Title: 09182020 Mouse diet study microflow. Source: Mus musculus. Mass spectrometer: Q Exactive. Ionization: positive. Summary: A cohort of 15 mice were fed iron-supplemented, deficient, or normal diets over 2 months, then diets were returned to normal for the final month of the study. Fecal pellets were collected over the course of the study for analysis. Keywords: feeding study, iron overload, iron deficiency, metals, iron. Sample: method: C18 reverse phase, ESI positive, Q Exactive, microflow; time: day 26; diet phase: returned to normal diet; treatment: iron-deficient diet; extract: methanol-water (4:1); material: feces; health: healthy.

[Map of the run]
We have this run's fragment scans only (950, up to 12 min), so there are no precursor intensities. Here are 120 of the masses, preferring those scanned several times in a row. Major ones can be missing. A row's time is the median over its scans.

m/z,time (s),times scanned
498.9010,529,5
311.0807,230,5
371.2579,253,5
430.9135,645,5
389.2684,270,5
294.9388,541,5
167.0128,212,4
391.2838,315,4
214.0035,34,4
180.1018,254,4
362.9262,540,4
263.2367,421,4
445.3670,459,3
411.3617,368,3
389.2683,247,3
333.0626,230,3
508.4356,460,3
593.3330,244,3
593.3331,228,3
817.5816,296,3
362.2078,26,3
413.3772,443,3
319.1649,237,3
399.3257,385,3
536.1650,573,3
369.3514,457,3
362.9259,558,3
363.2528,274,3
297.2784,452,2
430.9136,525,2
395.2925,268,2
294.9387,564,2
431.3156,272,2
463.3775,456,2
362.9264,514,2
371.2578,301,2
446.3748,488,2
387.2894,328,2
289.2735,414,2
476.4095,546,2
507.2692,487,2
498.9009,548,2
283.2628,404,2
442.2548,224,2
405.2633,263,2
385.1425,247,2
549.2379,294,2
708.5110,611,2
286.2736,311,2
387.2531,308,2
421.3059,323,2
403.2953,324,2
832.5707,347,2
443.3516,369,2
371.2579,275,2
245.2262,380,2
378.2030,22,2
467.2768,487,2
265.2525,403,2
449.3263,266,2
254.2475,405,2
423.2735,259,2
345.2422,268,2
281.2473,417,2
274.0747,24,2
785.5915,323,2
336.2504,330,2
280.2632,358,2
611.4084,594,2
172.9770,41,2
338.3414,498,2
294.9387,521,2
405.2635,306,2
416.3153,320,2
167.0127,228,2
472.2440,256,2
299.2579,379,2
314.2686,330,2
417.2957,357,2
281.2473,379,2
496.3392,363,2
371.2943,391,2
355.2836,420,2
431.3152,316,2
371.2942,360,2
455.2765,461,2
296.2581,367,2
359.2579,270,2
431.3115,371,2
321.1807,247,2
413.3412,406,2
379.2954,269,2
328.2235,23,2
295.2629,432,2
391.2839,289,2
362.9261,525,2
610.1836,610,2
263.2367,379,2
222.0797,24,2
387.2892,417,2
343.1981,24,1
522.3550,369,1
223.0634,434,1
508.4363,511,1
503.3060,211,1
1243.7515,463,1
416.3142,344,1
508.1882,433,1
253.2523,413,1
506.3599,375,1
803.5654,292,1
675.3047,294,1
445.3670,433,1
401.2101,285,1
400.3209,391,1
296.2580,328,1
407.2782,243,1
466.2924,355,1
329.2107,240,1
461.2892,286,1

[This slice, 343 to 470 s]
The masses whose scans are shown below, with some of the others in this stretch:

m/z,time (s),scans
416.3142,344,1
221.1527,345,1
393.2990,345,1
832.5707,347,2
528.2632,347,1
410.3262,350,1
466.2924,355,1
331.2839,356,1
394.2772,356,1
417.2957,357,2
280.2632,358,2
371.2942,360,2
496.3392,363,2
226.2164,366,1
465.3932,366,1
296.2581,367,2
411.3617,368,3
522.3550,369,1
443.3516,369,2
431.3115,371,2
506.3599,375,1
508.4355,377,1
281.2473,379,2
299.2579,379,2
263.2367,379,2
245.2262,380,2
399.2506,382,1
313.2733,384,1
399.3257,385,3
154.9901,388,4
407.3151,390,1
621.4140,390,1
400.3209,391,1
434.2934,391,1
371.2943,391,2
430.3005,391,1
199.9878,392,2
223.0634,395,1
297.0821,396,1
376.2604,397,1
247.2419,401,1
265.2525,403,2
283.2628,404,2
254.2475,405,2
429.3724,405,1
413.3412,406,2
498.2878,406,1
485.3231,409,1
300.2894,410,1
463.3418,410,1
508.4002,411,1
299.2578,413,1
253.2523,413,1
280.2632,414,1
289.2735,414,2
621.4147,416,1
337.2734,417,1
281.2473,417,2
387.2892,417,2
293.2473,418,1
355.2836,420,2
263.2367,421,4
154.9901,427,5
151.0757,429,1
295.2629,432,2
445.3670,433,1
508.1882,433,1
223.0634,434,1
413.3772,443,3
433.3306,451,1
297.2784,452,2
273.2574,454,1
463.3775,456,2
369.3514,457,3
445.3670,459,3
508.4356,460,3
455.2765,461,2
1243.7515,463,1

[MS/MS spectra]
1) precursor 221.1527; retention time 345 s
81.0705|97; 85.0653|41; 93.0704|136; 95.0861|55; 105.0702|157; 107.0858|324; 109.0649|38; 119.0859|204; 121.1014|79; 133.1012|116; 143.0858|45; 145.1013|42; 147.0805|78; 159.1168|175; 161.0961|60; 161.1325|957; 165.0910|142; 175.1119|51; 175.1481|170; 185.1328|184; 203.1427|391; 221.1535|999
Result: Level 3: related to the [M+H-H2O]+ ion of Walleminone, C=C1CC(O)C(O)C(C)C(=O)CC2C1CC2(C)C, with -CH2 (-14.0157 Da). (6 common, 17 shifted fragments) Ion formula C14H21O2+. Treat the relationship as a lead only.
Peak assignments: 81.0705 C6H9+; 93.0704 C7H9+; 95.0861 C7H11+; 105.0702 C8H9+; 107.0858 C8H11+; 109.0649 C7H9O+; 119.0859 C9H11+; 133.1012 C10H13+ (C4H8O2 lost); 143.0858 C11H11+; 145.1013 C11H13+ (C3H8O2 lost); 147.0805 C10H11O+ (C4H10O lost); 159.1168 C12H15+ (C2H6O2 lost); 161.0961 C11H13O+ (C3H8O lost); 161.1325 C12H17+ (C2H4O2 lost); 165.0910 C10H13O2+ (C4H8 lost); 175.1119 C12H15O+ (C2H6O lost); 175.1481 C13H19+ (CH2O2 lost); 185.1328 C14H17+ (2 H2O lost); 203.1427 C14H19O+ (H2O lost); 221.1535 C14H21O2+ precursor

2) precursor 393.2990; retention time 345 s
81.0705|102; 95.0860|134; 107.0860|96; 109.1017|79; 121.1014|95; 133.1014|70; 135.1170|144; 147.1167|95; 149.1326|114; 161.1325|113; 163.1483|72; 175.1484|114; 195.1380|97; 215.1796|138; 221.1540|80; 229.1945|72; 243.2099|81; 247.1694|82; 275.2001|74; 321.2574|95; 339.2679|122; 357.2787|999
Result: [M+H]+ of C24H40O4; probably Deoxycholic acid, CC(CCC(=O)O)C1CCC2C3CCC4CC(O)CCC4(C)C3CC(O)C12C or a near isomer. Confidence 0.70. Class: Steroids and steroid derivatives.
Ranked candidates for C24H40O4 [M+H]+: 38% Deoxycholic acid, CC(CCC(=O)O)C1CCC2C3CCC4CC(O)CCC4(C)C3CC(O)C12C; 11% Hyodeoxycholic acid, CC(CCC(=O)O)C1CCC2C3CC(O)C4CC(O)CCC4(C)C3CCC12C; 11% ChenoDeoxyCholic acid, CC(CCC(=O)O)C1CCC2C3C(O)CC4CC(O)CCC4(C)C3CCC12C; 4% CC(CCC(=O)O)C1CCC2C3CCC4CC(O)CCC4(C)C3C(O)CC12C; 36% none of these
Peak assignments: 81.0705 C6H9+; 95.0860 C7H11+; 107.0860 C8H11+; 109.1017 C8H13+; 133.1014 C10H13+; 135.1170 C10H15+; 147.1167 C11H15+; 149.1326 C11H17+; 161.1325 C12H17+; 163.1483 C12H19+; 175.1484 C13H19+; 195.1380 C12H19O2+; 215.1796 C16H23+; 221.1540 C14H21O2+; 229.1945 C17H25+; 247.1694 C16H23O2+; 275.2001 C18H27O2+; 321.2574 C24H33+; 339.2679 C24H35O+ (3 H2O lost); 357.2787 C24H37O2+ (2 H2O lost)

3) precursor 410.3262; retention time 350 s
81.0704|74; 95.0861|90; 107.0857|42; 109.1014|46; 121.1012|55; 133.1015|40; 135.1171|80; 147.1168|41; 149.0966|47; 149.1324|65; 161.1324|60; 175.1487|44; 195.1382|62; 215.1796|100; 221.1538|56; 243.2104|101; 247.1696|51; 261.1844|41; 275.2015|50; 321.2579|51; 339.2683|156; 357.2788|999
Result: Appears at about the same time as scan 2, and the two masses fit one molecule, C24H40O4, as [M+H]+ there and [M+NH4]+ here. C24H40O4, [M+NH4]+: Deoxycholic acid or an isomer (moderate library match). CC(CCC(=O)O)C1CCC2C3CCC4CC(O)CCC4(C)C3CC(O)C12C Could also be ChenoDeoxyCholic acid (CC(CCC(=O)O)C1CCC2C3C(O)CC4CC(O)CCC4(C)C3CCC12C). Compound class: Lipids and lipid-like molecules / Steroids and steroid derivatives.
Peak assignments: 81.0704 C6H9+; 95.0861 C7H11+; 107.0857 C8H11+; 109.1014 C8H13+; 133.1015 C10H13+; 135.1171 C10H15+; 147.1168 C11H15+; 149.1324 C11H17+; 161.1324 C12H17+; 175.1487 C13H19+; 195.1382 C12H19O2+; 215.1796 C16H23+; 221.1538 C14H21O2+; 321.2579 C24H33+; 339.2683 C24H35O+; 357.2788 C24H37O2+ (2 H2O + NH3 lost)

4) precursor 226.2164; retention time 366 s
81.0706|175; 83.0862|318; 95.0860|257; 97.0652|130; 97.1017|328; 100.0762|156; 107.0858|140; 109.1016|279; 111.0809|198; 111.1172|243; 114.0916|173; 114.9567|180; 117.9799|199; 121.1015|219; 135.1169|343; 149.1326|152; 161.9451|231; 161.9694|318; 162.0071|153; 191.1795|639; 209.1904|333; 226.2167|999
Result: The ion is C14H28NO+. Confidence 1.00.
Peak assignments: 81.0706 C6H9+; 83.0862 C6H11+; 95.0860 C7H11+; 97.0652 C6H9O+; 97.1017 C7H13+; 100.0762 C5H10NO+; 107.0858 C8H11+; 109.1016 C8H13+; 111.0809 C7H11O+; 111.1172 C8H15+; 114.0916 C6H12NO+; 149.1326 C11H17+; 191.1795 C14H23+ (H2O + NH3 lost); 209.1904 C14H25O+ (NH3 lost); 226.2167 C14H28NO+ precursor

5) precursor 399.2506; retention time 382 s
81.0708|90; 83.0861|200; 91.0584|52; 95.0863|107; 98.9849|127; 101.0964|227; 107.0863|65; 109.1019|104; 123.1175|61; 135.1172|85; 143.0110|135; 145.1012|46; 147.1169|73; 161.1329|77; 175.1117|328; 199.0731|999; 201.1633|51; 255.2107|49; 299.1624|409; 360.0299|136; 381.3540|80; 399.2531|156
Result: Likely Tri(butoxyethyl)phosphate, CCCCOCCOP(=O)(OCCOCCCC)OCCOCCCC (C18H39O7P, [M+H]+). Confidence 0.85. Class: Organic phosphoric acids and derivatives.
Ranked candidates for C18H39O7P [M+H]+: 85% Tri(butoxyethyl)phosphate, CCCCOCCOP(=O)(OCCOCCCC)OCCOCCCC; 15% none of these
Peak assignments: 81.0708 C6H9+; 83.0861 C6H11+; 95.0863 C7H11+; 98.9849 H4O4P+; 101.0964 C6H13O+ (*CCOCCCC); 107.0863 C8H11+; 109.1019 C8H13+; 123.1175 C9H15+; 135.1172 C10H15+; 143.0110 C2H8O5P+; 145.1012 C11H13+; 147.1169 C11H15+; 161.1329 C12H17+; 175.1117 C12H15O+; 199.0731 C6H16O5P+; 201.1633 C15H21+; 299.1624 C12H28O6P+ (*OP(=O)(OCCOCCCC)OCCOCCCC); 399.2531 C18H40O7P+ precursor

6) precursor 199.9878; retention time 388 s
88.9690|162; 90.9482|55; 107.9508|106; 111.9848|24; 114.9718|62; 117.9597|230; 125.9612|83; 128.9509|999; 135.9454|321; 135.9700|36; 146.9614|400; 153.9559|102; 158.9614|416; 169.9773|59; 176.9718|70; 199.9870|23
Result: Reads as inorganic or metal-containing ion. Confidence 0.80.

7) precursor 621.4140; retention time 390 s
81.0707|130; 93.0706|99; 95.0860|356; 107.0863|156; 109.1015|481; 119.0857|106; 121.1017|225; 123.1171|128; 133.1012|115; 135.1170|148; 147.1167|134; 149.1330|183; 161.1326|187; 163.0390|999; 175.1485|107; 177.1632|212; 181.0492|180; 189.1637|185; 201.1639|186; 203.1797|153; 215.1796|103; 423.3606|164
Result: Likely formula C39H56O6 ([M+H]+, ion C39H57O6+). Confidence 0.91.
Peak assignments: 81.0707 C6H9+; 93.0706 C7H9+; 95.0860 C7H11+; 107.0863 C8H11+; 109.1015 C8H13+; 119.0857 C9H11+; 123.1171 C9H15+; 133.1012 C10H13+; 135.1170 C10H15+; 147.1167 C11H15+; 149.1330 C11H17+; 161.1326 C12H17+; 163.0390 C9H7O3+; 175.1485 C13H19+; 177.1632 C13H21+; 181.0492 C9H9O4+; 189.1637 C14H21+; 201.1639 C15H21+; 203.1797 C15H23+; 215.1796 C16H23+

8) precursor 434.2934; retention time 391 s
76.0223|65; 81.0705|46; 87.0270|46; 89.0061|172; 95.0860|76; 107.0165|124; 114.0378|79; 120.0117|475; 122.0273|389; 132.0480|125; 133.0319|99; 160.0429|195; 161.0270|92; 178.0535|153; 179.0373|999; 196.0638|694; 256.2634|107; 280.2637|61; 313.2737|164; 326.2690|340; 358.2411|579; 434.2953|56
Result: [M+H]+ of C22H43NO5S; a weak lead is CCCCCCCCCCCCCCCC(=O)NC(CSCC(O)CO)C(=O)O or something close to it. Confidence 0.50.
Peak assignments: 76.0223 C2H6NS+; 81.0705 C6H9+; 87.0270 C4H7S+; 89.0061 C3H5OS+; 95.0860 C7H11+; 107.0165 C3H7O2S+; 114.0378 C5H8NS+; 120.0117 C3H6NO2S+; 122.0273 C3H8NO2S+; 132.0480 C5H10NOS+; 133.0319 C5H9O2S+; 160.0429 C6H10NO2S+; 161.0270 C6H9O3S+; 178.0535 C6H12NO3S+; 179.0373 C6H11O4S+; 196.0638 C6H14NO4S+; 256.2634 C16H34NO+; 280.2637 C18H34NO+; 313.2737 C19H37O3+; 326.2690 C19H36NO3+; 358.2411 C19H36NO3S+ (C3H8O2 lost); 434.2953 C22H44NO5S+ precursor

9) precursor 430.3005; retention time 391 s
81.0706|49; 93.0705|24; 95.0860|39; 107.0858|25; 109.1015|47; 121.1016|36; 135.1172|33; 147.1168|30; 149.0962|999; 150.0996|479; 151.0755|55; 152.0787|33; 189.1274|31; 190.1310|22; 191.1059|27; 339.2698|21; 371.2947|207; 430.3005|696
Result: Tentative composition C19H44NO9+. The call may need more than this one scan. Confidence 0.63.
Ranked candidates for C19H40O9 [M+NH4]+: 29% CCCOCCOCCOCCOCCOCCOCCOCCOCCO; 4% CC(C)OCCOCCOCCOCCOCCOCCOCCOCCO; 67% none of these
Peak assignments: 81.0706 C6H9+; 109.1015 C8H13+; 149.0962 C10H13O+; 151.0755 C9H11O2+; 430.3005 C19H44NO9+ precursor

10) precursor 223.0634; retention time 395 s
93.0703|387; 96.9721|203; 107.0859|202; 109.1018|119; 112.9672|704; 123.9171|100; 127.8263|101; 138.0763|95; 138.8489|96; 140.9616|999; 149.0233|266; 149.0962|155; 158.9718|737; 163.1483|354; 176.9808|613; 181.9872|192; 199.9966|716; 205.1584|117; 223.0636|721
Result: By mass alone: 107.0859 C8H11+, 93.0703 C7H9+.

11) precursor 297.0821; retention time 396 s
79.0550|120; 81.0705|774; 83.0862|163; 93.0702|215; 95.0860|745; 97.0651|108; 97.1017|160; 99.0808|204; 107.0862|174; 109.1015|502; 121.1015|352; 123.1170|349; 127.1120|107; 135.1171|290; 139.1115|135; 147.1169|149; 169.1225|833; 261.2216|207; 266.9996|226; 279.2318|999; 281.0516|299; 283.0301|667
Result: Reads as metal adduct ion. A better scan would help confirm this. Confidence 0.78.

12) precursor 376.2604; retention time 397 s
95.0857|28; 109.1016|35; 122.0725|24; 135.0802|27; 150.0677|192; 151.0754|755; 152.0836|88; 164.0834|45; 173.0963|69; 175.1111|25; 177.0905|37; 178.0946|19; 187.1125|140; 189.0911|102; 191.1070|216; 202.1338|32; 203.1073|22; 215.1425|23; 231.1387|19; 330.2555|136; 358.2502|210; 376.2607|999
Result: Likely formula C21H33N3O3 ([M+H]+, ion C21H34N3O3+). Confidence 0.70.
Peak assignments: 109.1016 C8H13+; 150.0677 C9H10O2+•; 151.0754 C9H11O2+; 152.0836 C9H12O2+•; 173.0963 C12H13O+; 177.0905 C11H13O2+; 187.1125 C13H15O+; 189.0911 C12H13O2+; 191.1070 C12H15O2+; 202.1338 C12H16N3+; 358.2502 C21H32N3O2+ (H2O lost); 376.2607 C21H34N3O3+ precursor

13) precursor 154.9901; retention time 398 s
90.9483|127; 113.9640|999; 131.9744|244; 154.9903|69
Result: Reads as inorganic or metal-containing ion. Confidence 0.80.

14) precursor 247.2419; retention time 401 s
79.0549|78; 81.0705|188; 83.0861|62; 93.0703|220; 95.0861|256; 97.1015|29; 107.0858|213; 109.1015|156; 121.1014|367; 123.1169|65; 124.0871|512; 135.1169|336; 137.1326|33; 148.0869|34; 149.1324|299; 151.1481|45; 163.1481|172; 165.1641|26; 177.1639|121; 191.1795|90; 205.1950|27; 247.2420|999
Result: The ion is C18H31+. Confidence 1.00.
Peak assignments: 79.0549 C6H7+; 81.0705 C6H9+; 83.0861 C6H11+; 93.0703 C7H9+; 95.0861 C7H11+; 97.1015 C7H13+; 107.0858 C8H11+; 109.1015 C8H13+; 123.1169 C9H15+; 135.1169 C10H15+; 137.1326 C10H17+; 149.1324 C11H17+ (C7H14 lost); 151.1481 C11H19+ (C7H12 lost); 163.1481 C12H19+ (C6H12 lost); 165.1641 C12H21+ (C6H10 lost); 177.1639 C13H21+ (C5H10 lost); 191.1795 C14H23+ (C4H8 lost); 205.1950 C15H25+ (C3H6 lost); 247.2420 C18H31+ precursor

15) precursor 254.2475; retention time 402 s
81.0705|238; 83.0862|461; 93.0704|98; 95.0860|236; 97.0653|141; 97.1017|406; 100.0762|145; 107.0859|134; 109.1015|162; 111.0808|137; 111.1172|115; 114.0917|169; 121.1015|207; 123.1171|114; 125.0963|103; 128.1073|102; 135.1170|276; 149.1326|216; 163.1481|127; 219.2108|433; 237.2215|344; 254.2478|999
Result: Likely formula C16H31NO ([M+H]+, ion C16H32NO+). Confidence 0.74. Class: Fatty Acyls.
Peak assignments: 81.0705 C6H9+; 83.0862 C6H11+; 93.0704 C7H9+; 95.0860 C7H11+; 97.0653 C6H9O+; 97.1017 C7H13+; 100.0762 C5H10NO+; 107.0859 C8H11+; 109.1015 C8H13+; 111.0808 C7H11O+; 111.1172 C8H15+; 114.0917 C6H12NO+; 123.1171 C9H15+; 125.0963 C8H13O+; 128.1073 C7H14NO+; 135.1170 C10H15+; 219.2108 C16H27+ (H2O + NH3 lost); 237.2215 C16H29O+ (NH3 lost); 254.2478 C16H32NO+ precursor

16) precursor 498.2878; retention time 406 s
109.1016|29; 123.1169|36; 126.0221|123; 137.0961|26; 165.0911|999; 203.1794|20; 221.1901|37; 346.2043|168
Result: Likely formula C26H43NO6S ([M+H]+, ion C26H44NO6S+). Confidence 0.85.
Ranked candidates for C26H43NO6S [M+H]+: 16% Cc1c(C)c2c(c(C)c1O)CCC(C)(CCCC(C)CCCC(C)C(=O)NCCS(=O)(=O)O)O2 (in silico); 84% none of these
Peak assignments: 126.0221 C2H8NO3S+; 165.0911 C10H13O2+; 346.2043 C17H32NO4S+

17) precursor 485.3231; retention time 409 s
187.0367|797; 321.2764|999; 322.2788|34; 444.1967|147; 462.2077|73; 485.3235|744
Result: Tentative composition C28H46NaO5+. Confidence 0.63.
Peak assignments: 187.0367 C9H8NaO3+; 321.2764 C19H38NaO2+; 485.3235 C28H46NaO5+ precursor

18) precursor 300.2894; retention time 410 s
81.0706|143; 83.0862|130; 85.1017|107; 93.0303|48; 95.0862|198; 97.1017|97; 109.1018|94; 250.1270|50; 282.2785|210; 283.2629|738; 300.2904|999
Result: [M+H]+ of C18H37NO2; probably Palmitoylethanolamide, CCCCCCCCCCCCCCCC(=O)NCCO or a near isomer. Confidence 0.76.
Peak assignments: 81.0706 C6H9+; 83.0862 C6H11+; 85.1017 C6H13+; 95.0862 C7H11+; 97.1017 C7H13+; 109.1018 C8H13+; 282.2785 C18H36NO+ (H2O lost); 283.2629 C18H35O2+ (NH3 lost); 300.2904 C18H38NO2+ precursor

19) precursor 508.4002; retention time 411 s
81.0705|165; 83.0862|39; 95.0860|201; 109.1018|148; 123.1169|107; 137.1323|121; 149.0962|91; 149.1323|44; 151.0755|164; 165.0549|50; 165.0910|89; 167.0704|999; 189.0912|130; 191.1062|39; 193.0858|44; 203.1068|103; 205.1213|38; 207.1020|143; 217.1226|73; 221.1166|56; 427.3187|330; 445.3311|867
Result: By mass alone: 151.0755 C9H11O2+, 149.0962 C10H13O+, 137.1323 C10H17+, 123.1169 C9H15+, 109.1018 C8H13+, 95.0860 C7H11+.

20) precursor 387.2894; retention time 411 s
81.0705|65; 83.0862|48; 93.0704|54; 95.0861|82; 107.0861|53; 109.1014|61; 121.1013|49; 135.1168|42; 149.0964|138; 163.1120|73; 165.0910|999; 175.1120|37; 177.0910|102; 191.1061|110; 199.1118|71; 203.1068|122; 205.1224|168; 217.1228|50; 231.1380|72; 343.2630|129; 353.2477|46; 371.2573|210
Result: The ion is C25H39O3+. A better scan would help confirm this. Confidence 0.91.
Peak assignments: 81.0705 C6H9+; 83.0862 C6H11+; 93.0704 C7H9+; 95.0861 C7H11+; 107.0861 C8H11+; 109.1014 C8H13+; 135.1168 C10H15+; 149.0964 C10H13O+; 163.1120 C11H15O+; 165.0910 C10H13O2+; 177.0910 C11H13O2+; 191.1061 C12H15O2+; 199.1118 C14H15O+; 203.1068 C13H15O2+; 205.1224 C13H17O2+; 217.1228 C14H17O2+; 231.1380 C15H19O2+; 343.2630 C23H35O2+ (C2H4O lost); 353.2477 C24H33O2+

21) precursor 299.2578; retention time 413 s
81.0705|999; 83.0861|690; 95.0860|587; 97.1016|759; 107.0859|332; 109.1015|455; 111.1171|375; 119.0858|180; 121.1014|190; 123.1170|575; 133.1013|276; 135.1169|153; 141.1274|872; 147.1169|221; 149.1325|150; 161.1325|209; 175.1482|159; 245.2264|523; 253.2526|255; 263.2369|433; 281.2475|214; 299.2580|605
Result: Likely formula C18H34O3 ([M+H]+, ion C18H35O3+). Confidence 0.81.
Ranked candidates for C18H34O3 [M+H]+: 26% FA 18:1+1O, CCCCCCCCC1OC1CCCCCCCC(=O)O; 5% 10-Oxooctadecanoic acid, CCCCCCCCC(=O)CCCCCCCCC(=O)O; 4% 12-Oxooctadecanoic acid, CCCCCCC(=O)CCCCCCCCCCC(=O)O; 65% none of these
Peak assignments: 81.0705 C6H9+; 83.0861 C6H11+; 95.0860 C7H11+; 97.1016 C7H13+; 107.0859 C8H11+; 109.1015 C8H13+; 111.1171 C8H15+; 119.0858 C9H11+; 123.1170 C9H15+; 133.1013 C10H13+; 135.1169 C10H15+; 141.1274 C9H17O+; 147.1169 C11H15+; 149.1325 C11H17+; 161.1325 C12H17+; 245.2264 C18H29+ (3 H2O lost); 253.2526 C17H33O+ (CH2O2 lost); 263.2369 C18H31O+ (2 H2O lost); 281.2475 C18H33O2+ (H2O lost); 299.2580 C18H35O3+ precursor

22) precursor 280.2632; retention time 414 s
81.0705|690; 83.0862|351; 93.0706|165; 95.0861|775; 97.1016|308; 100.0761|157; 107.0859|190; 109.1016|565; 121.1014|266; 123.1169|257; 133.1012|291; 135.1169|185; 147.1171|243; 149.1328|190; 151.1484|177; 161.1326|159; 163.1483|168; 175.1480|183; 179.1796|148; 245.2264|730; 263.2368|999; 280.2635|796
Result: Tentatively the lipid FA 18:2 amide (C18H33NO, [M+H]+). Confidence 0.65.
Peak assignments: 81.0705 C6H9+; 83.0862 C6H11+; 93.0706 C7H9+; 95.0861 C7H11+; 97.1016 C7H13+; 100.0761 C5H10NO+; 107.0859 C8H11+; 109.1016 C8H13+; 123.1169 C9H15+; 133.1012 C10H13+; 135.1169 C10H15+; 147.1171 C11H15+; 149.1328 C11H17+; 151.1484 C11H19+; 163.1483 C12H19+; 179.1796 C13H23+; 245.2264 C18H29+ (H2O + NH3 lost); 263.2368 C18H31O+ (NH3 lost); 280.2635 C18H34NO+ precursor

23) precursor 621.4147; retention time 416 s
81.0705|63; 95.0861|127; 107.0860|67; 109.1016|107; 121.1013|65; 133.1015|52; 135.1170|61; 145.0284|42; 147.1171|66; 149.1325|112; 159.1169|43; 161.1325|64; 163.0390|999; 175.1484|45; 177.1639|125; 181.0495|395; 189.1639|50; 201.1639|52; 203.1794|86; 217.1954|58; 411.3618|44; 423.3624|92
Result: Likely formula C39H56O6 ([M+H]+, ion C39H57O6+). Confidence 0.88. Class: Prenol lipids.
Peak assignments: 81.0705 C6H9+; 95.0861 C7H11+; 107.0860 C8H11+; 109.1016 C8H13+; 133.1015 C10H13+; 135.1170 C10H15+; 145.0284 C9H5O2+; 147.1171 C11H15+; 149.1325 C11H17+; 159.1169 C12H15+; 161.1325 C12H17+; 163.0390 C9H7O3+; 175.1484 C13H19+; 177.1639 C13H21+; 181.0495 C9H9O4+; 189.1639 C14H21+; 201.1639 C15H21+; 203.1794 C15H23+; 217.1954 C16H25+; 411.3618 C29H47O+; 423.3624 C30H47O+

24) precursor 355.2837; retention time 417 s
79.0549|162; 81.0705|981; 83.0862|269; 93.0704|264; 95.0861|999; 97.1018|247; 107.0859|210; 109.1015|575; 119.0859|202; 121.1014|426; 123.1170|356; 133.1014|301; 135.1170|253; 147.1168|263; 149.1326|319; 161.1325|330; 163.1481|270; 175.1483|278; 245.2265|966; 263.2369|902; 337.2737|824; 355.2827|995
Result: Likely formula C21H38O4 ([M+H]+, ion C21H39O4+). Confidence 0.95.
Peak assignments: 79.0549 C6H7+; 81.0705 C6H9+; 83.0862 C6H11+; 93.0704 C7H9+; 95.0861 C7H11+; 97.1018 C7H13+; 107.0859 C8H11+; 109.1015 C8H13+; 119.0859 C9H11+; 123.1170 C9H15+; 133.1014 C10H13+; 135.1170 C10H15+; 147.1168 C11H15+; 149.1326 C11H17+; 161.1325 C12H17+; 163.1481 C12H19+; 175.1483 C13H19+; 245.2265 C18H29+; 263.2369 C18H31O+ (C3H8O3 lost); 337.2737 C21H37O3+ (H2O lost); 355.2827 C21H39O4+ precursor

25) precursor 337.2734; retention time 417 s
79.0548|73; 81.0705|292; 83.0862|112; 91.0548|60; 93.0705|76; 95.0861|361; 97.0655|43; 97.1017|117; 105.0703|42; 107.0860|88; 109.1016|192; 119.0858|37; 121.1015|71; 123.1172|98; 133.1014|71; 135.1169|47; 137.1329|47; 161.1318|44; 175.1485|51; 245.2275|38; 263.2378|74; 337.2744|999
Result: Comes out with scan 24, and the two masses fit one molecule, C21H38O4, as [M+H]+ there and [M+H-H2O]+ here. Tentatively the lipid MG 18:2 (C21H38O4, [M+H-H2O]+). Confidence 0.58.
Peak assignments: 79.0548 C6H7+; 81.0705 C6H9+; 83.0862 C6H11+; 91.0548 C7H7+; 93.0705 C7H9+; 95.0861 C7H11+; 97.0655 C6H9O+; 97.1017 C7H13+; 105.0703 C8H9+; 107.0860 C8H11+; 109.1016 C8H13+; 119.0858 C9H11+; 123.1172 C9H15+; 133.1014 C10H13+; 135.1169 C10H15+; 137.1329 C10H17+; 161.1318 C12H17+; 175.1485 C13H19+; 245.2275 C18H29+ (C3H8O3 lost); 263.2378 C18H31O+ (C3H6O2 lost); 337.2744 C21H37O3+ precursor

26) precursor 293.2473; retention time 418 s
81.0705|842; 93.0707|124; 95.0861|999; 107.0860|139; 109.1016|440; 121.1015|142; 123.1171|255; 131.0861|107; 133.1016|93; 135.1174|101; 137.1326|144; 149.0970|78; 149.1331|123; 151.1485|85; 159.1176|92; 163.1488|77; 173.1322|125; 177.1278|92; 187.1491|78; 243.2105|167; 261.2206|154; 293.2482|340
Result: Tentatively the lipid FA 18:3 methyl ester (C19H32O2, [M+H]+). Confidence 0.54.
Peak assignments: 81.0705 C6H9+; 93.0707 C7H9+; 95.0861 C7H11+; 107.0860 C8H11+; 109.1016 C8H13+; 123.1171 C9H15+; 131.0861 C10H11+; 133.1016 C10H13+; 135.1174 C10H15+; 137.1326 C10H17+; 149.0970 C10H13O+; 149.1331 C11H17+; 151.1485 C11H19+; 159.1176 C12H15+; 163.1488 C12H19+; 177.1278 C12H17O+; 243.2105 C18H27+; 293.2482 C19H33O2+ precursor

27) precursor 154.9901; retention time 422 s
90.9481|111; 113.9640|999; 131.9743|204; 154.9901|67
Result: Reads as iron adduct ion (FeC4H7N2O+). Confidence 0.86.

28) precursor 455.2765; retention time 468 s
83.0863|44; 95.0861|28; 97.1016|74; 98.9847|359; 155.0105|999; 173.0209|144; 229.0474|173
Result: The ion is C21H44O8P+. Confidence 0.98. Class: Glycerophospholipids.
Peak assignments: 83.0863 C6H11+; 97.1016 C7H13+; 98.9847 H4O4P+; 155.0105 C3H8O5P+; 173.0209 C3H10O6P+; 229.0474 C6H14O7P+

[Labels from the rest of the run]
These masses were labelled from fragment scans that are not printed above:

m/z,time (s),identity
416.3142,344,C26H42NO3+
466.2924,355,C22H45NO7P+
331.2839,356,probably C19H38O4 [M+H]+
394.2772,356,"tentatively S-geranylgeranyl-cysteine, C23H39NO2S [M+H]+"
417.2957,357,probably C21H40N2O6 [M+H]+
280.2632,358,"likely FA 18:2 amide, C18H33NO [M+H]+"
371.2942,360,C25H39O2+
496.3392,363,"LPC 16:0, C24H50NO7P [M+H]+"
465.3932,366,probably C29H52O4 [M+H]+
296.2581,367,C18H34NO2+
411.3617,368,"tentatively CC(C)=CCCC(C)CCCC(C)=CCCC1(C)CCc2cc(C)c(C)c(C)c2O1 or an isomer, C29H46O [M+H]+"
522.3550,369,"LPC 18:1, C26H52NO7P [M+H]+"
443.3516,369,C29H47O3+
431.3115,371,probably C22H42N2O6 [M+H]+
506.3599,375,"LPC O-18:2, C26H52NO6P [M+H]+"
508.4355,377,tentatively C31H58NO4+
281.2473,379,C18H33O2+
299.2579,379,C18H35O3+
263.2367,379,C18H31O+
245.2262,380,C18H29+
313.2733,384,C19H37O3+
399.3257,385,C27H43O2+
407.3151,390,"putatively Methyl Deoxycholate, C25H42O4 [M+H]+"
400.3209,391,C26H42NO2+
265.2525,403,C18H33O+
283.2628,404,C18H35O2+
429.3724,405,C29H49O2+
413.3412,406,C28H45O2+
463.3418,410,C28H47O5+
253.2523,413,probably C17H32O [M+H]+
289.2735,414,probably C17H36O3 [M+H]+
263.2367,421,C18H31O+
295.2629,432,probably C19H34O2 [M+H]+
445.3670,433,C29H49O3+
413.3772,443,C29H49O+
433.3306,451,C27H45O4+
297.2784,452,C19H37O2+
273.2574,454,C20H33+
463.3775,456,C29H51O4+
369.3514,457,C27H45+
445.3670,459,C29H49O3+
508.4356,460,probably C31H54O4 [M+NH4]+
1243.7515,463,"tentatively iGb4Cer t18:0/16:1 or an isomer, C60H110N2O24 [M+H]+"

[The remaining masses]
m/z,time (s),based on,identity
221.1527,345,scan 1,C14H21O2+
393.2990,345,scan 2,"likely Deoxycholic acid or an isomer, C24H40O4 [M+H]+"
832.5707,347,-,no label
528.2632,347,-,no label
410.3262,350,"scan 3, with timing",probably [M+NH4]+ of the molecule that gives 393.2990 (likely Deoxycholic acid or an isomer)
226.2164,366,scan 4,C14H28NO+
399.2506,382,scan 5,"likely Tri(butoxyethyl)phosphate, C18H39O7P [M+H]+, usually a lab contaminant"
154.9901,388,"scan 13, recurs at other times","probably an inorganic or metal-containing ion (perhaps background, or a peak's tail)"
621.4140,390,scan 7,probably C39H56O6 [M+H]+
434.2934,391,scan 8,"tentatively CCCCCCCCCCCCCCCC(=O)NC(CSCC(O)CO)C(=O)O or an isomer, C22H43NO5S [M+H]+"
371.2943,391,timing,probably [M+H-2H2O]+ of the molecule that gives 407.3151 (putatively Methyl Deoxycholate)
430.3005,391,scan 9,tentatively C19H44NO9+
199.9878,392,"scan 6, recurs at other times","probably an inorganic or metal-containing ion (perhaps background, or a peak's tail)"
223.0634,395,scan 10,no label
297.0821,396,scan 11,probably a metal adduct ion
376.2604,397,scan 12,probably C21H33N3O3 [M+H]+
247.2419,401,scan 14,C18H31+
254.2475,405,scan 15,probably C16H31NO [M+H]+
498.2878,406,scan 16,probably C26H43NO6S [M+H]+
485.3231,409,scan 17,tentatively C28H46NaO5+
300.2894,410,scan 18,"likely Palmitoylethanolamide or an isomer, C18H37NO2 [M+H]+"
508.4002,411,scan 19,no label
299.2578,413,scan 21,probably C18H34O3 [M+H]+
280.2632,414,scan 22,"tentatively FA 18:2 amide, C18H33NO [M+H]+"
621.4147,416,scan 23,probably C39H56O6 [M+H]+
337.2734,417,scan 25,"tentatively MG 18:2, C21H38O4 [M+H-H2O]+"
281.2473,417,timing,probably [M+H-H2O]+ of the molecule that gives 299.2578 (C18H34O3)
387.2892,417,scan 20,probably C25H39O3+
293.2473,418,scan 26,"tentatively FA 18:3 methyl ester, C19H32O2 [M+H]+"
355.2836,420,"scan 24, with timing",probably [M+H]+ of the molecule that gives 337.2734 (tentatively MG 18:2)
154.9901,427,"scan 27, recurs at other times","probably an iron adduct ion (perhaps background, or a peak's tail)"
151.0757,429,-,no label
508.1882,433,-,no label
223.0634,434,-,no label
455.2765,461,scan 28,C21H44O8P+

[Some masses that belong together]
- At 345 s, 2 masses probably come from one molecule, likely Deoxycholic acid or an isomer (C24H40O4): 393.2990 [M+H]+ and 410.3262 [M+NH4]+.
- At 390 s, 2 masses probably come from one molecule, putatively Methyl Deoxycholate (C25H42O4): 407.3151 [M+H]+ and 371.2943 [M+H-2H2O]+.
- At 413 s, 2 masses probably come from one molecule, C18H34O3: 299.2578 [M+H]+ and 281.2473 [M+H-H2O]+.
- At 417 s, 2 masses probably come from one molecule, tentatively MG 18:2 (C21H38O4): 337.2734 [M+H-H2O]+ and 355.2836 [M+H]+.